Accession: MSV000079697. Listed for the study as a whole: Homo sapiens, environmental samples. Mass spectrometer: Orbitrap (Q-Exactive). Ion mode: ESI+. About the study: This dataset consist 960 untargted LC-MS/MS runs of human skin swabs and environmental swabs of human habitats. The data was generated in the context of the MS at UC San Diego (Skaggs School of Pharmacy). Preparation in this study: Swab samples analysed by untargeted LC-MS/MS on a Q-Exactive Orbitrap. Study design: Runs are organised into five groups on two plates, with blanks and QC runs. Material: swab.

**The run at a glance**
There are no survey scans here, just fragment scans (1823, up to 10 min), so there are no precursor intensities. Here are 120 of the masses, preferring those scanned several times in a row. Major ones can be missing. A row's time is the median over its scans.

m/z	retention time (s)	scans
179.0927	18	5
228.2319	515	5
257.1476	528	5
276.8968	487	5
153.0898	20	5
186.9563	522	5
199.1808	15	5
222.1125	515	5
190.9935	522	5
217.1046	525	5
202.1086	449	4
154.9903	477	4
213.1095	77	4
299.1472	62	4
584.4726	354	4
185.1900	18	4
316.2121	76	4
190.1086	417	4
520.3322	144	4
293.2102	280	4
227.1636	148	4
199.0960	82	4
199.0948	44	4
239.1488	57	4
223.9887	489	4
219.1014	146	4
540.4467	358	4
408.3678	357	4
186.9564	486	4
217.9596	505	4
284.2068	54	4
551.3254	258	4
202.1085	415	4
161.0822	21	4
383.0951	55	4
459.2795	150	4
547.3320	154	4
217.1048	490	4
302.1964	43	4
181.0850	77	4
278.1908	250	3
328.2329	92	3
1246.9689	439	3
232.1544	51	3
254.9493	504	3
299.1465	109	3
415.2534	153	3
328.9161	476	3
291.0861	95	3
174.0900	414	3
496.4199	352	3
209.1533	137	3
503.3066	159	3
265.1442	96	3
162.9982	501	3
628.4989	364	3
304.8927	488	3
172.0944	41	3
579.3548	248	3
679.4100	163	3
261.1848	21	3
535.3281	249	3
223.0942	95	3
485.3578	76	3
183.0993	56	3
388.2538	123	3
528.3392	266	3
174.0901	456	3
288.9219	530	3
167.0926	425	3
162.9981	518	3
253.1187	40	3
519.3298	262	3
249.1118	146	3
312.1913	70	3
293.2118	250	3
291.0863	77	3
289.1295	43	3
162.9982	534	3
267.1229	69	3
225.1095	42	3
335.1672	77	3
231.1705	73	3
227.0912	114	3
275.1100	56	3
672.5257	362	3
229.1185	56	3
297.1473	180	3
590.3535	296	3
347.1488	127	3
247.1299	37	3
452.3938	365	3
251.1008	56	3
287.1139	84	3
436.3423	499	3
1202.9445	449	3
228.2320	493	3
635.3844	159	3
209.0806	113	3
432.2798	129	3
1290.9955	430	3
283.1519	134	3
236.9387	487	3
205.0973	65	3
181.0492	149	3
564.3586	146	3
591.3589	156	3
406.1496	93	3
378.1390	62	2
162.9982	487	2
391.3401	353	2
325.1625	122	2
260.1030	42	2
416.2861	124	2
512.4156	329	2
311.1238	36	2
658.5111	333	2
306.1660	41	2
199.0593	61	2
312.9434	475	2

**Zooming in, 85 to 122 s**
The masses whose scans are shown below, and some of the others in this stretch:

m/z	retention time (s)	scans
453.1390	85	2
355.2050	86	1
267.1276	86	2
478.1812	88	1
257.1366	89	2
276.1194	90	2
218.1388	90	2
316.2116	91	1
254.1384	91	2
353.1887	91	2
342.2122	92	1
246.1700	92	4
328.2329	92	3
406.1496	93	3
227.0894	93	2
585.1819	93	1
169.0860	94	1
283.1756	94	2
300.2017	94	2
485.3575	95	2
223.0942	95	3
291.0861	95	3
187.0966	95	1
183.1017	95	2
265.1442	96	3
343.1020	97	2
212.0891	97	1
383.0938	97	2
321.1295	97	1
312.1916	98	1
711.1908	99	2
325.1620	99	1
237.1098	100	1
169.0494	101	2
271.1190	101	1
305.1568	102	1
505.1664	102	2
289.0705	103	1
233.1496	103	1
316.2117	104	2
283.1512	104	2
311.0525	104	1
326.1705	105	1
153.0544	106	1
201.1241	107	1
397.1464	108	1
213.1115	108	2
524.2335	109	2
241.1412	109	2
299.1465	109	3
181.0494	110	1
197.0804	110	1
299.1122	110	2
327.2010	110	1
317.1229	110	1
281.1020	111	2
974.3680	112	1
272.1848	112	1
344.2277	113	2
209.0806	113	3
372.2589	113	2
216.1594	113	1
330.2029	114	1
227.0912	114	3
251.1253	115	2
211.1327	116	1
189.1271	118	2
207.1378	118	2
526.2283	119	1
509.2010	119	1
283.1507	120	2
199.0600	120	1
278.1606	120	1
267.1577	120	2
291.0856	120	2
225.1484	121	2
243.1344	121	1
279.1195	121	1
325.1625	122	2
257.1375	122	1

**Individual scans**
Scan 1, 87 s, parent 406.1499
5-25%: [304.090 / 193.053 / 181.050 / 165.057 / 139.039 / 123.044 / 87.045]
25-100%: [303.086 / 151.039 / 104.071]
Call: Likely formula C20H23NO8 ([M+H]+, ion C20H24NO8+). Estimated probability 0.95. Class: Flavonoids.
Ranked candidates for C20H23NO8 [M+H]+:
O=C(O)CCCNCc1c(O)cc(O)c2c1OC(c1ccc(O)c(O)c1)C(O)C2 (in silico) (0.20)
none of these (0.80)
Annotated peaks:
303.086 C16H15O6+ (C4H9NO2 lost)
181.050 C9H9O4+
151.039 C8H7O3+
139.039 C7H7O3+
123.044 C7H7O2+
104.071 C4H10NO2+

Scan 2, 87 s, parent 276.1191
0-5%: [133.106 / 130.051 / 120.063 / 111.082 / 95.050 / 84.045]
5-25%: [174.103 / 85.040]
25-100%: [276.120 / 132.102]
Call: Likely formula C13H19NO4 ([M+Na]+, ion C13H19NNaO4+). This ion alone may not settle the call. Estimated probability 0.80.
Annotated peaks:
276.120 C13H19NNaO4+ precursor
132.102 C6H14NO2+ (C7H5NaO2 lost)

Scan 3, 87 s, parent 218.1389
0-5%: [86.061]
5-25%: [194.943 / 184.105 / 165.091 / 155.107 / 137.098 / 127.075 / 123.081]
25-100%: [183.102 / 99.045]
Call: Likely formula C10H16O4 ([M+NH4]+, ion C10H20NO4+). Estimated probability 0.99.
Ranked candidates for C10H16O4 [M+NH4]+:
6,9-dioxo-decanoic acid, CC(=O)CCC(=O)CCCCC(=O)O (0.18)
none of these (0.82)
Annotated peaks:
183.102 C10H15O3+ (H2O + NH3 lost)
165.091 C10H13O2+ (2 H2O + NH3 lost)
155.107 C9H15O2+ (CH5NO2 lost)
127.075 C7H11O2+ (C3H9NO2 lost)
123.081 C8H11O+
99.045 C5H7O2+ (C5H13NO2 lost)

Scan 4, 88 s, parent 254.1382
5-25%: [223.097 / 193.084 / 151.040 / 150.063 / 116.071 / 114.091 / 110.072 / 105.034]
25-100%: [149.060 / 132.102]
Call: Appears at about the same time as scan 2, and the two masses fit one molecule, C13H19NO4, as [M+Na]+ there and [M+H]+ here. The ion is then C13H20NO4+.
Ranked candidates for C13H19NO4 [M+H]+:
2-[bis(2-hydroxyethyl)amino]ethyl benzoate, O=C(OCCN(CCO)CCO)c1ccccc1 (in silico) (0.15)
CC[N+]([O-])(CCO)CCOC(=O)c1ccccc1 (in silico) (0.05)
none of these (0.80)
Annotated peaks:
223.097 C12H15O4+ (CH5N lost)
151.040 C8H7O3+ (C5H13NO lost)
149.060 C9H9O2+ (C4H11NO2 lost)
132.102 C6H14NO2+ (C7H6O2 lost)
116.071 C5H10NO2+ (C8H10O2 lost)
114.091 C6H12NO+ (C7H8O3 lost)
105.034 C7H5O+ (C6H15NO3 lost)

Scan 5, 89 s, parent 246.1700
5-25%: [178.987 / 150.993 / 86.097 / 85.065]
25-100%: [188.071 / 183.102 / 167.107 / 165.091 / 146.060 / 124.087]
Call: Ion formula C12H24NO4+; adduct and structure open. A better scan would help confirm this.

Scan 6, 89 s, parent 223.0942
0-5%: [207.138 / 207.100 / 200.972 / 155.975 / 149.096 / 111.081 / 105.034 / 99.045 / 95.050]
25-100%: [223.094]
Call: Elutes with scan 3, and the two masses fit one molecule, C10H16O4, as [M+NH4]+ there and [M+Na]+ here. That would make the ion C10H16NaO4+.

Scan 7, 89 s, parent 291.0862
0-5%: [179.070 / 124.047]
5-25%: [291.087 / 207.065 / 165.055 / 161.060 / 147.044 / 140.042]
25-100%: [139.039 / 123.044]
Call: Putatively epicatechin (C15H14O6, [M+H]+): Oc1cc(O)c2c(c1)OC(c1ccc(O)c(O)c1)C(O)C2 Ambiguous: 3`,4,4`,5,7-Pentahydroxyflavan (Oc1cc(O)c2c(c1)OC(c1ccc(O)c(O)c1)CC2O) fits too. (Phenylpropanoids and polyketides / Flavonoids).
Annotated peaks:
291.087 C15H15O6+ precursor
207.065 C11H11O4+ (C4H4O2 lost)
179.070 C10H11O3+ (C5H4O3 lost)
165.055 C9H9O3+ (C6H6O3 lost)
161.060 C10H9O2+ (C5H6O4 lost)
147.044 C9H7O2+ (C6H8O4 lost)
139.039 C7H7O3+ (C8H8O3 lost)
123.044 C7H7O2+ (C8H8O4 lost)

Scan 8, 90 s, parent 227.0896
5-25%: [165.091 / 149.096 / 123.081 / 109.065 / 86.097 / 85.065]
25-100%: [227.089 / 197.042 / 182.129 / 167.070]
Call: Small ions: 85.065 C5H9O+.

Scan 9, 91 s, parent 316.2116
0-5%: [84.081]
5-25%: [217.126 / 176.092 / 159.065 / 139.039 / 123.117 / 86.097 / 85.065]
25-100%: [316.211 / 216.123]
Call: [M+H]+ of C16H29NO5; best candidate, uncertain: COC(=O)CCC(=O)OCCN1C(C)(C)CC(O)CC1(C)C. Estimated probability 0.62.
Ranked candidates for C16H29NO5 [M+H]+:
COC(=O)CCC(=O)OCCN1C(C)(C)CC(O)CC1(C)C (0.62)
C=C(CC(=O)OC)OOCCN1C(C)(C)CC(O)CC1(C)C (0.06)
COC(=O)CCC(=O)OCCN1C(C)(C)CCC(O)C1(C)C (0.03)
none of these (0.29)
Annotated peaks:
316.211 C16H30NO5+ precursor
216.123 C10H18NO4+ (C6H12O lost)
176.092 C7H14NO4+ (C9H16O lost)
159.065 C7H11O4+ (C9H19NO lost)
139.039 C7H7O3+
123.117 C9H15+ (C7H15NO5 lost)
86.097 C5H12N+
85.065 C5H9O+
84.081 C5H10N+

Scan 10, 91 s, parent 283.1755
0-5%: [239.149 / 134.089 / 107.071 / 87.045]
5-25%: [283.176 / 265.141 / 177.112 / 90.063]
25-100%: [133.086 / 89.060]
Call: Hexaethylene glycol, C12H26O7, [M+H]+, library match (level 2). SMILES OCCOCCOCCOCCOCCOCCO. (Organic oxygen compounds / Organooxygen compounds).
Annotated peaks:
283.176 C12H27O7+ precursor
239.149 C10H23O6+ (C2H4O lost)
177.112 C8H17O4+ (C4H10O3 lost)
89.060 C4H9O2+ (C8H18O5 lost)
87.045 C4H7O2+

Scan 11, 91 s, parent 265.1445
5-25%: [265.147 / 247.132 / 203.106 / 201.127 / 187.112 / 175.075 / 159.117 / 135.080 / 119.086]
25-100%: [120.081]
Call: Small ions: 159.117 C12H15+, 120.081 C8H10N+, 119.086 C9H11+.

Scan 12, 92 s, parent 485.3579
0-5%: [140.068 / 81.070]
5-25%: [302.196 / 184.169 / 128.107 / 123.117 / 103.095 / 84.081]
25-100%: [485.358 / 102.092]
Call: [M+H]+ of C26H48N2O6, probably CC1(C)CC(OC(=O)CCC(=O)OC2CC(C)(C)N(CCO)C(C)(C)C2)CC(C)(C)N1CCO. Estimated probability 0.72. Class: Piperidines.
Ranked candidates for C26H48N2O6 [M+H]+:
CC1(C)CC(OC(=O)CCC(=O)OC2CC(C)(C)N(CCO)C(C)(C)C2)CC(C)(C)N1CCO (0.72)
CCON1C(C)(C)CC(OC(=O)CCC(=O)OC2CC(C)(C)N(OCC)C(C)(C)C2)CC1(C)C (0.04)
none of these (0.24)
Annotated peaks:
485.358 C26H49N2O6+ precursor
302.196 C15H28NO5+ (C11H21NO lost)
184.169 C11H22NO+
128.107 C7H14NO+
123.117 C9H15+
102.092 C5H12NO+
84.081 C5H10N+ tetrahydropyridinium (piperidine type)

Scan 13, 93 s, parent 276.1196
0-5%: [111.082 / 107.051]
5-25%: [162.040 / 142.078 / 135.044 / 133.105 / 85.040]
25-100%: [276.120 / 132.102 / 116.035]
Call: Likely formula C13H19NO4 ([M+Na]+, ion C13H19NNaO4+). Estimated probability 0.91. Class: Benzene and substituted derivatives. This ion alone may not settle the call.
Annotated peaks:
276.120 C13H19NNaO4+ precursor
142.078 C11H10+•
135.044 C8H7O2+ (C5H12NNaO2 lost)
132.102 C6H14NO2+ (C7H5NaO2 lost)
116.035 C4H6NO3+ (C9H13NaO lost)

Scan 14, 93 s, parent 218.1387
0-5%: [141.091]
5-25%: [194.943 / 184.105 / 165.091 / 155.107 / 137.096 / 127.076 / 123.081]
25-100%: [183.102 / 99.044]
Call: Likely formula C10H16O4 ([M+NH4]+, ion C10H20NO4+). Estimated probability 0.99.
Ranked candidates for C10H16O4 [M+NH4]+:
6,9-dioxo-decanoic acid, CC(=O)CCC(=O)CCCCC(=O)O (0.18)
none of these (0.82)
Annotated peaks:
183.102 C10H15O3+ (H2O + NH3 lost)
165.091 C10H13O2+ (2 H2O + NH3 lost)
155.107 C9H15O2+ (CH5NO2 lost)
141.091 C8H13O2+ (C2H7NO2 lost)
137.096 C9H13O+
127.076 C7H11O2+ (C3H9NO2 lost)
123.081 C8H11O+
99.044 C5H7O2+ (C5H13NO2 lost)

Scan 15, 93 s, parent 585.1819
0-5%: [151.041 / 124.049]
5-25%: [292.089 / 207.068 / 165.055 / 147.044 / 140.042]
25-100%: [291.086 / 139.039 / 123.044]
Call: Ion formula C26H33O15+; adduct and structure open. Estimated probability 1.00. Class: Flavonoids.
Annotated peaks:
291.086 C15H15O6+
165.055 C9H9O3+
147.044 C9H7O2+
139.039 C7H7O3+
123.044 C7H7O2+

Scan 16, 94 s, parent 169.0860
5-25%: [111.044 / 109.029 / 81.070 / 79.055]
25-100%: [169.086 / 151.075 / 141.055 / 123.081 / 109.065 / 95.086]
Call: Ion formula C9H13O3+; adduct and structure open. Estimated probability 1.00.
Annotated peaks:
169.086 C9H13O3+ precursor
151.075 C9H11O2+ (H2O lost)
141.055 C7H9O3+ (C2H4 lost)
123.081 C8H11O+ (CH2O2 lost)
111.044 C6H7O2+ (C3H6O lost)
109.065 C7H9O+ (C2H4O2 lost)
109.029 C6H5O2+ (C3H8O lost)
95.086 C7H11+ (C2H2O3 lost)
81.070 C6H9+ (C3H4O3 lost)
79.055 C6H7+ (C3H6O3 lost)

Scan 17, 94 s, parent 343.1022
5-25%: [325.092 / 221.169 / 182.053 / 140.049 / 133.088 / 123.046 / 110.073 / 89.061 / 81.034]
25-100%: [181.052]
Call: Ion formula C15H19O9+; adduct and structure open. A better scan would help confirm this. Some main peaks are unassigned, so the spectrum may be mixed.

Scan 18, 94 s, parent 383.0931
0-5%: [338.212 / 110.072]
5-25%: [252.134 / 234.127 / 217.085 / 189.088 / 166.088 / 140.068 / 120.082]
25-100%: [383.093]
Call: No annotation.

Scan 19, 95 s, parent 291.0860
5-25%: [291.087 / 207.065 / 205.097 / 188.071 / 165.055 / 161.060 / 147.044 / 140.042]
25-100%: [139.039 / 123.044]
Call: [M+H]+, C15H14O6, Oc1cc(O)c2c(c1)OC(c1ccc(O)c(O)c1)C(O)C2, epicatechin [level 2] The isomer 3`,4,4`,5,7-Pentahydroxyflavan (Oc1cc(O)c2c(c1)OC(c1ccc(O)c(O)c1)CC2O) fits about as well. (Phenylpropanoids and polyketides / Flavonoids).
Annotated peaks:
291.087 C15H15O6+ precursor
207.065 C11H11O4+ (C4H4O2 lost)
165.055 C9H9O3+ (C6H6O3 lost)
161.060 C10H9O2+ (C5H6O4 lost)
147.044 C9H7O2+ (C6H8O4 lost)
139.039 C7H7O3+ (C8H8O3 lost)
123.044 C7H7O2+ (C8H8O4 lost)

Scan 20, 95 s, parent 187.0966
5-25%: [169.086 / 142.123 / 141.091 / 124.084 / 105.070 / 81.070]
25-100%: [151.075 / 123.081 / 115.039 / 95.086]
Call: Ion formula C9H15O4+; adduct and structure open. Estimated probability 1.00.
Annotated peaks:
169.086 C9H13O3+ (H2O lost)
151.075 C9H11O2+ (2 H2O lost)
141.091 C8H13O2+ (CH2O2 lost)
123.081 C8H11O+ (CH2O2 + H2O lost)
115.039 C5H7O3+ (C4H8O lost)
105.070 C8H9+
95.086 C7H11+ (C2H4O4 lost)
81.070 C6H9+ (C3H6O4 lost)

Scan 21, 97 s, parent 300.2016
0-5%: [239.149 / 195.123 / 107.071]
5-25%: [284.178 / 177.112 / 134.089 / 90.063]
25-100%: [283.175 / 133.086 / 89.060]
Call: Elutes with scan 10, and the two masses fit one molecule, C12H26O7, as [M+H]+ there and [M+NH4]+ here. Best structure, with high confidence: Hexaethylene glycol, OCCOCCOCCOCCOCCOCCO (C12H26O7, [M+NH4]+). Estimated probability 0.94. Class: Organooxygen compounds.
Ranked candidates for C12H26O7 [M+NH4]+:
Hexaethylene glycol, OCCOCCOCCOCCOCCOCCO (0.94)
none of these (0.06)
Annotated peaks:
283.175 C12H27O7+ (NH3 lost)
89.060 C4H9O2+

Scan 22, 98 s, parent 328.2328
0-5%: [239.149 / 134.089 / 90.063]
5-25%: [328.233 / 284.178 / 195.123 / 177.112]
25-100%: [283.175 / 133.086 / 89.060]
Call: [M+NH4]+ of C14H30O7; best candidate, uncertain: CCOCCOCCOCCOCCOCCOCCO. Estimated probability 0.62. Class: Organooxygen compounds.
Ranked candidates for C14H30O7 [M+NH4]+:
CCOCCOCCOCCOCCOCCOCCO (0.62)
none of these (0.38)
Annotated peaks:
328.233 C14H34NO7+ precursor
283.175 C12H27O7+ (C2H7N lost)
195.123 C8H19O5+ (C6H15NO2 lost)
177.112 C8H17O4+
89.060 C4H9O2+

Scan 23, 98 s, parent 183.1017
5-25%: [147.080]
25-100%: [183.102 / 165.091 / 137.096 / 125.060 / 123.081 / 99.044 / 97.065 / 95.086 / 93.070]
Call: Ion formula C10H15O3+; adduct and structure open. Estimated probability 1.00.
Annotated peaks:
183.102 C10H15O3+ precursor
165.091 C10H13O2+ (H2O lost)
147.080 C10H11O+ (2 H2O lost)
137.096 C9H13O+ (CH2O2 lost)
125.060 C7H9O2+ (C3H6O lost)
123.081 C8H11O+ (C2H4O2 lost)
99.044 C5H7O2+ (C5H8O lost)
97.065 C6H9O+ (C4H6O2 lost)
95.086 C7H11+ (C3H4O3 lost)
93.070 C7H9+ (C3H6O3 lost)

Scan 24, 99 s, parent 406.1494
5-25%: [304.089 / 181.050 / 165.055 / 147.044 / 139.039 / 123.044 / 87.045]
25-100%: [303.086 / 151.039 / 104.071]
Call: Likely formula C20H23NO8 ([M+H]+, ion C20H24NO8+). Estimated probability 0.95. Class: Flavonoids.
Ranked candidates for C20H23NO8 [M+H]+:
O=C(O)CCCNCc1c(O)cc(O)c2c1OC(c1ccc(O)c(O)c1)C(O)C2 (in silico) (0.20)
none of these (0.80)
Annotated peaks:
303.086 C16H15O6+ (C4H9NO2 lost)
181.050 C9H9O4+
165.055 C9H9O3+
151.039 C8H7O3+
147.044 C9H7O2+
139.039 C7H7O3+
123.044 C7H7O2+
104.071 C4H10NO2+
87.045 C4H7O2+

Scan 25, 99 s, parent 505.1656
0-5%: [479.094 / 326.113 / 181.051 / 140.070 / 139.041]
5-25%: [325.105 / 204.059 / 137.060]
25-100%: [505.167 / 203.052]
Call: [M+Na]+ of C23H30O11; a weak lead is Hovetrichoside A, COc1cc(C(CO)C(OC2OC(CO)C(O)C(O)C2O)c2ccc(O)c(OC)c2)ccc1O or something close to it. Estimated probability 0.61. Class: Stilbenes.
Annotated peaks:
505.167 C23H30NaO11+ precursor
325.105 C17H18NaO5+ (C6H12O6 lost)
203.052 C6H12NaO6+
137.060 C8H9O2+

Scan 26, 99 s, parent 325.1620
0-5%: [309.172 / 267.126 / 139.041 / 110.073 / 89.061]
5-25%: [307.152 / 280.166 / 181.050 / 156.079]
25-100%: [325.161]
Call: Losses from the precursor: H2O to 307.152.

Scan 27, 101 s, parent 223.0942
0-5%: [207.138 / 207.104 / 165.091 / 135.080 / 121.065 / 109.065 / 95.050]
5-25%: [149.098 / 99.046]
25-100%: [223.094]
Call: This mass peaks at the same time as that of scan 3, and together they fit one molecule, C10H16O4, as [M+NH4]+ there and [M+Na]+ here. The ion is then C10H16NaO4+.

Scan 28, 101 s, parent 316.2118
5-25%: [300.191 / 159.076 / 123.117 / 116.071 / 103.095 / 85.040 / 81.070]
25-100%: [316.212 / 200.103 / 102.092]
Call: Likely formula C16H29NO5 ([M+H]+, ion C16H30NO5+). Estimated probability 0.84.
Ranked candidates for C16H29NO5 [M+H]+:
COC(=O)CCC(=O)OCCN1C(C)(C)CC(O)CC1(C)C (0.13)
none of these (0.87)
Annotated peaks:
316.212 C16H30NO5+ precursor
123.117 C9H15+ (C7H15NO5 lost)
116.071 C5H10NO2+
102.092 C5H12NO+
81.070 C6H9+

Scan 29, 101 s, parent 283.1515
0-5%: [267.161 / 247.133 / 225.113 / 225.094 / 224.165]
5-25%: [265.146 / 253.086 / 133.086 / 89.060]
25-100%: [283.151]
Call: Ion formula probably C13H24NaO5+.

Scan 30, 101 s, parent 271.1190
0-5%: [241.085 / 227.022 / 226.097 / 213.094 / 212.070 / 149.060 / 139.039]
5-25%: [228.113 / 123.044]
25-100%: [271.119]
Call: Ion C14H15N4O2+; neutral C14H14N4O2, RDBE 10; structure open.
Annotated peaks:
271.119 C14H15N4O2+ precursor
241.085 C13H11N3O2+•
228.113 C13H14N3O+ (HNCO lost)
226.097 C13H12N3O+ (CH3NO lost)
212.070 C13H10NO2+ (CH5N3 lost)
149.060 C9H9O2+ (C5H6N4 lost)
123.044 C7H7O2+ (C7H8N4 lost)

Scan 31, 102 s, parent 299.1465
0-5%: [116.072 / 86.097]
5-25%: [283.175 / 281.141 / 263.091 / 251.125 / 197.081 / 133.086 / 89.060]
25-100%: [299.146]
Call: Small ions: 89.060 C4H9O2+, 86.097 C5H12N+.

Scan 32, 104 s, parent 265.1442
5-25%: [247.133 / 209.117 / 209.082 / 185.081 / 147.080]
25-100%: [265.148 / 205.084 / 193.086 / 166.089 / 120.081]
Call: Losses from the precursor: C4H8 to 209.082. Small ions: 120.081 C8H10N+.

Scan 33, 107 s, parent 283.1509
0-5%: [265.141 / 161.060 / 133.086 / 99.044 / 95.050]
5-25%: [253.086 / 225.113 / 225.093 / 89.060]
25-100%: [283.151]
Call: Ion formula probably C13H24NaO5+.

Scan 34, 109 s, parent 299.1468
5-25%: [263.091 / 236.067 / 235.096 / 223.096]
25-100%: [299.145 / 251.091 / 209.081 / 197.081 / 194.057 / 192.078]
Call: No confident match or formula.

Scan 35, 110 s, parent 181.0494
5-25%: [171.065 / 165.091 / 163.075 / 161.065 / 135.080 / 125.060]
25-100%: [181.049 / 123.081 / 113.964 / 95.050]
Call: Ion formula C9H9O4+; adduct and structure open. Some main peaks are unassigned, so the spectrum may be mixed.

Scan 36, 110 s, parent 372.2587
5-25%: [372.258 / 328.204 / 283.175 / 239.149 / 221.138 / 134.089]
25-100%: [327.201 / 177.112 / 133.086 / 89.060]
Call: Likely formula C16H34O8 ([M+NH4]+, ion C16H38NO8+). Estimated probability 0.87. Class: Organooxygen compounds.
Annotated peaks:
372.258 C16H38NO8+ precursor
327.201 C14H31O8+ (C2H7N lost)
283.175 C12H27O7+ (C4H11NO lost)
239.149 C10H23O6+ (C6H15NO2 lost)
177.112 C8H17O4+
89.060 C4H9O2+

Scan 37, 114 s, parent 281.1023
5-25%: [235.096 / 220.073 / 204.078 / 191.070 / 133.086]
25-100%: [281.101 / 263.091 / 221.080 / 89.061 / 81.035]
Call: Likely formula C14H16O6 ([M+H]+, ion C14H17O6+). Estimated probability 0.85.
Annotated peaks:
281.101 C14H17O6+ precursor
263.091 C14H15O5+ (H2O lost)
235.096 C13H15O4+ (CH2O2 lost)
221.080 C12H13O4+ (C2H4O2 lost)
220.073 C12H12O4+•
204.078 C12H12O3+•
191.070 C11H11O3+ (C3H6O3 lost)

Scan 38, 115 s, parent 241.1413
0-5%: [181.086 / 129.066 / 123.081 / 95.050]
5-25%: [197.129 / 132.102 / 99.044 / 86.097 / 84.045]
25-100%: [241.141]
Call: Small ions: 86.097 C5H12N+.

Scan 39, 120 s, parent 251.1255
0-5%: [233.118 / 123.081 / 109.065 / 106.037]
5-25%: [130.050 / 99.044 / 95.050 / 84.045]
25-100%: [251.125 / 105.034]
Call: Ion formula probably C12H20NaO4+. A better scan would help confirm this. Estimated probability 0.81.
Annotated peaks:
251.125 C12H20NaO4+ precursor
123.081 C8H11O+ (C4H9NaO3 lost)
109.065 C7H9O+ (C5H11NaO3 lost)
105.034 C7H5O+
99.044 C5H7O2+ (C7H13NaO2 lost)
95.050 C6H7O+ (C6H13NaO3 lost)

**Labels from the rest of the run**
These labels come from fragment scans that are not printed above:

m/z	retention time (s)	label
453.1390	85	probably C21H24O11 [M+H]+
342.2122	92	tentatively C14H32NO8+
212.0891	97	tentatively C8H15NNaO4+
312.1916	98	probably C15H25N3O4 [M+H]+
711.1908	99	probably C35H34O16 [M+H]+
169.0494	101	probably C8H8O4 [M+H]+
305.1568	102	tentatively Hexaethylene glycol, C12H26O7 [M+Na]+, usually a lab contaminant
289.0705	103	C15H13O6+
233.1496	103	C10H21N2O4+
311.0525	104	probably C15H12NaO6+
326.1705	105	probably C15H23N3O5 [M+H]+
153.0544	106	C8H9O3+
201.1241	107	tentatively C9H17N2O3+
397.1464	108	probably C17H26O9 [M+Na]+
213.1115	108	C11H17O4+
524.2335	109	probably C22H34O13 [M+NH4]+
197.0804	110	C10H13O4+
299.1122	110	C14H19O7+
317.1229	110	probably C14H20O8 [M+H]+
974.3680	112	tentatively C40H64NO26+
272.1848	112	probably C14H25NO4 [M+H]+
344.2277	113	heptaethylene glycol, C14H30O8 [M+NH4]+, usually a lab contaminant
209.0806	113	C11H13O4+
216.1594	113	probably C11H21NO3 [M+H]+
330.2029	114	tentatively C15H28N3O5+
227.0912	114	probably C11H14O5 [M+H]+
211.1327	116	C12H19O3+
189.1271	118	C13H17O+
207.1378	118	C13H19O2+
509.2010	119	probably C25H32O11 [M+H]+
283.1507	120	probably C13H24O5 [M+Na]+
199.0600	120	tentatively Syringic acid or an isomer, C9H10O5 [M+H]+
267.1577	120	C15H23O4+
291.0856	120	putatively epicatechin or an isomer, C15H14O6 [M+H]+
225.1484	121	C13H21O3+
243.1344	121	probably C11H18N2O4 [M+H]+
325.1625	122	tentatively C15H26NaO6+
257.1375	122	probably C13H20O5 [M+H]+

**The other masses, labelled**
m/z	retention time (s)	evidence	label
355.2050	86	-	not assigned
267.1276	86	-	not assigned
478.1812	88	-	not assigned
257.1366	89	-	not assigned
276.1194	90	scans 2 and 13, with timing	probably [M+Na]+ of the molecule that gives 254.1384 (C13H19NO4)
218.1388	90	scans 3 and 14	probably C10H16O4 [M+NH4]+
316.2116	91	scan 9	tentatively COC(=O)CCC(=O)OCCN1C(C)(C)CC(O)CC1(C)C, C16H29NO5 [M+H]+, usually a lab contaminant
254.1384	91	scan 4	probably C13H19NO4 [M+H]+
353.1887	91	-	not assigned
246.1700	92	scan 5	probably C12H24NO4+
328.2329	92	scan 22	tentatively CCOCCOCCOCCOCCOCCOCCO, C14H30O7 [M+NH4]+, usually a lab contaminant
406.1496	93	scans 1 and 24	probably C20H23NO8 [M+H]+
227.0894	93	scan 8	not assigned
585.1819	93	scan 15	C26H33O15+
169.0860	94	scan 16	C9H13O3+
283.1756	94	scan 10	putatively Hexaethylene glycol, C12H26O7 [M+H]+, usually a lab contaminant
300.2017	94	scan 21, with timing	probably [M+NH4]+ of the molecule that gives 283.1756 (putatively Hexaethylene glycol), usually a lab contaminant
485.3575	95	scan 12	likely CC1(C)CC(OC(=O)CCC(=O)OC2CC(C)(C)N(CCO)C(C)(C)C2)CC(C)(C)N1CCO, C26H48N2O6 [M+H]+, usually a lab contaminant
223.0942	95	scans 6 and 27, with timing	probably [M+Na]+ of the molecule that gives 218.1388 (C10H16O4)
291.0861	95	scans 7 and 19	putatively epicatechin or an isomer, C15H14O6 [M+H]+
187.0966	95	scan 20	C9H15O4+
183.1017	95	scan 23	C10H15O3+
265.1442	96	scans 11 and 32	not assigned
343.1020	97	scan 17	probably C15H19O9+ (the spectrum may be mixed)
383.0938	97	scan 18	not assigned
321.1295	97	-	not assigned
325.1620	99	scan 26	not assigned
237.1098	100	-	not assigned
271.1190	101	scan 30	C14H15N4O2+
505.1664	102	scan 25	tentatively Hovetrichoside A or an isomer, C23H30O11 [M+Na]+
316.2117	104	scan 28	probably C16H29NO5 [M+H]+
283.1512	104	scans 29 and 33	tentatively C13H24NaO5+
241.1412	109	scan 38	not assigned
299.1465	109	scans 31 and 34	not assigned
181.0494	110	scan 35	probably C9H9O4+ (the spectrum may be mixed)
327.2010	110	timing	probably [M+H]+ of the molecule that gives 344.2277 (heptaethylene glycol), usually a lab contaminant
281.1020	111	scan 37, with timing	probably [M+H-2H2O]+ of the molecule that gives 317.1229 (C14H20O8)
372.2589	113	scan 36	probably C16H34O8 [M+NH4]+, in a PEG-type series, so probably a contaminant
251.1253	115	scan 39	tentatively C12H20NaO4+
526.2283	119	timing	probably [M+NH4]+ of the molecule that gives 509.2010 (C25H32O11)
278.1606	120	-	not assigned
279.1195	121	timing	probably [M+Na]+ of the molecule that gives 257.1375 (C13H20O5)

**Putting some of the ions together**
- At 90 s, 2 masses probably come from one molecule, C10H16O4: 218.1388 [M+NH4]+ and 223.0942 [M+Na]+.
- At 91 s, 2 masses probably come from one molecule, C13H19NO4: 254.1384 [M+H]+ and 276.1194 [M+Na]+.
- At 94 s, 2 masses probably come from one molecule, putatively Hexaethylene glycol (C12H26O7), usually a lab contaminant: 283.1756 [M+H]+ and 300.2017 [M+NH4]+.
- At 110 s, 2 masses probably come from one molecule, C14H20O8: 317.1229 [M+H]+ and 281.1020 [M+H-2H2O]+.
- At 113 s, 2 masses probably come from one molecule, heptaethylene glycol (C14H30O8), usually a lab contaminant: 344.2277 [M+NH4]+ and 327.2010 [M+H]+.
- At 119 s, 2 masses probably come from one molecule, C25H32O11: 509.2010 [M+H]+ and 526.2283 [M+NH4]+.
- At 122 s, 2 masses probably come from one molecule, C13H20O5: 257.1375 [M+H]+ and 279.1195 [M+Na]+.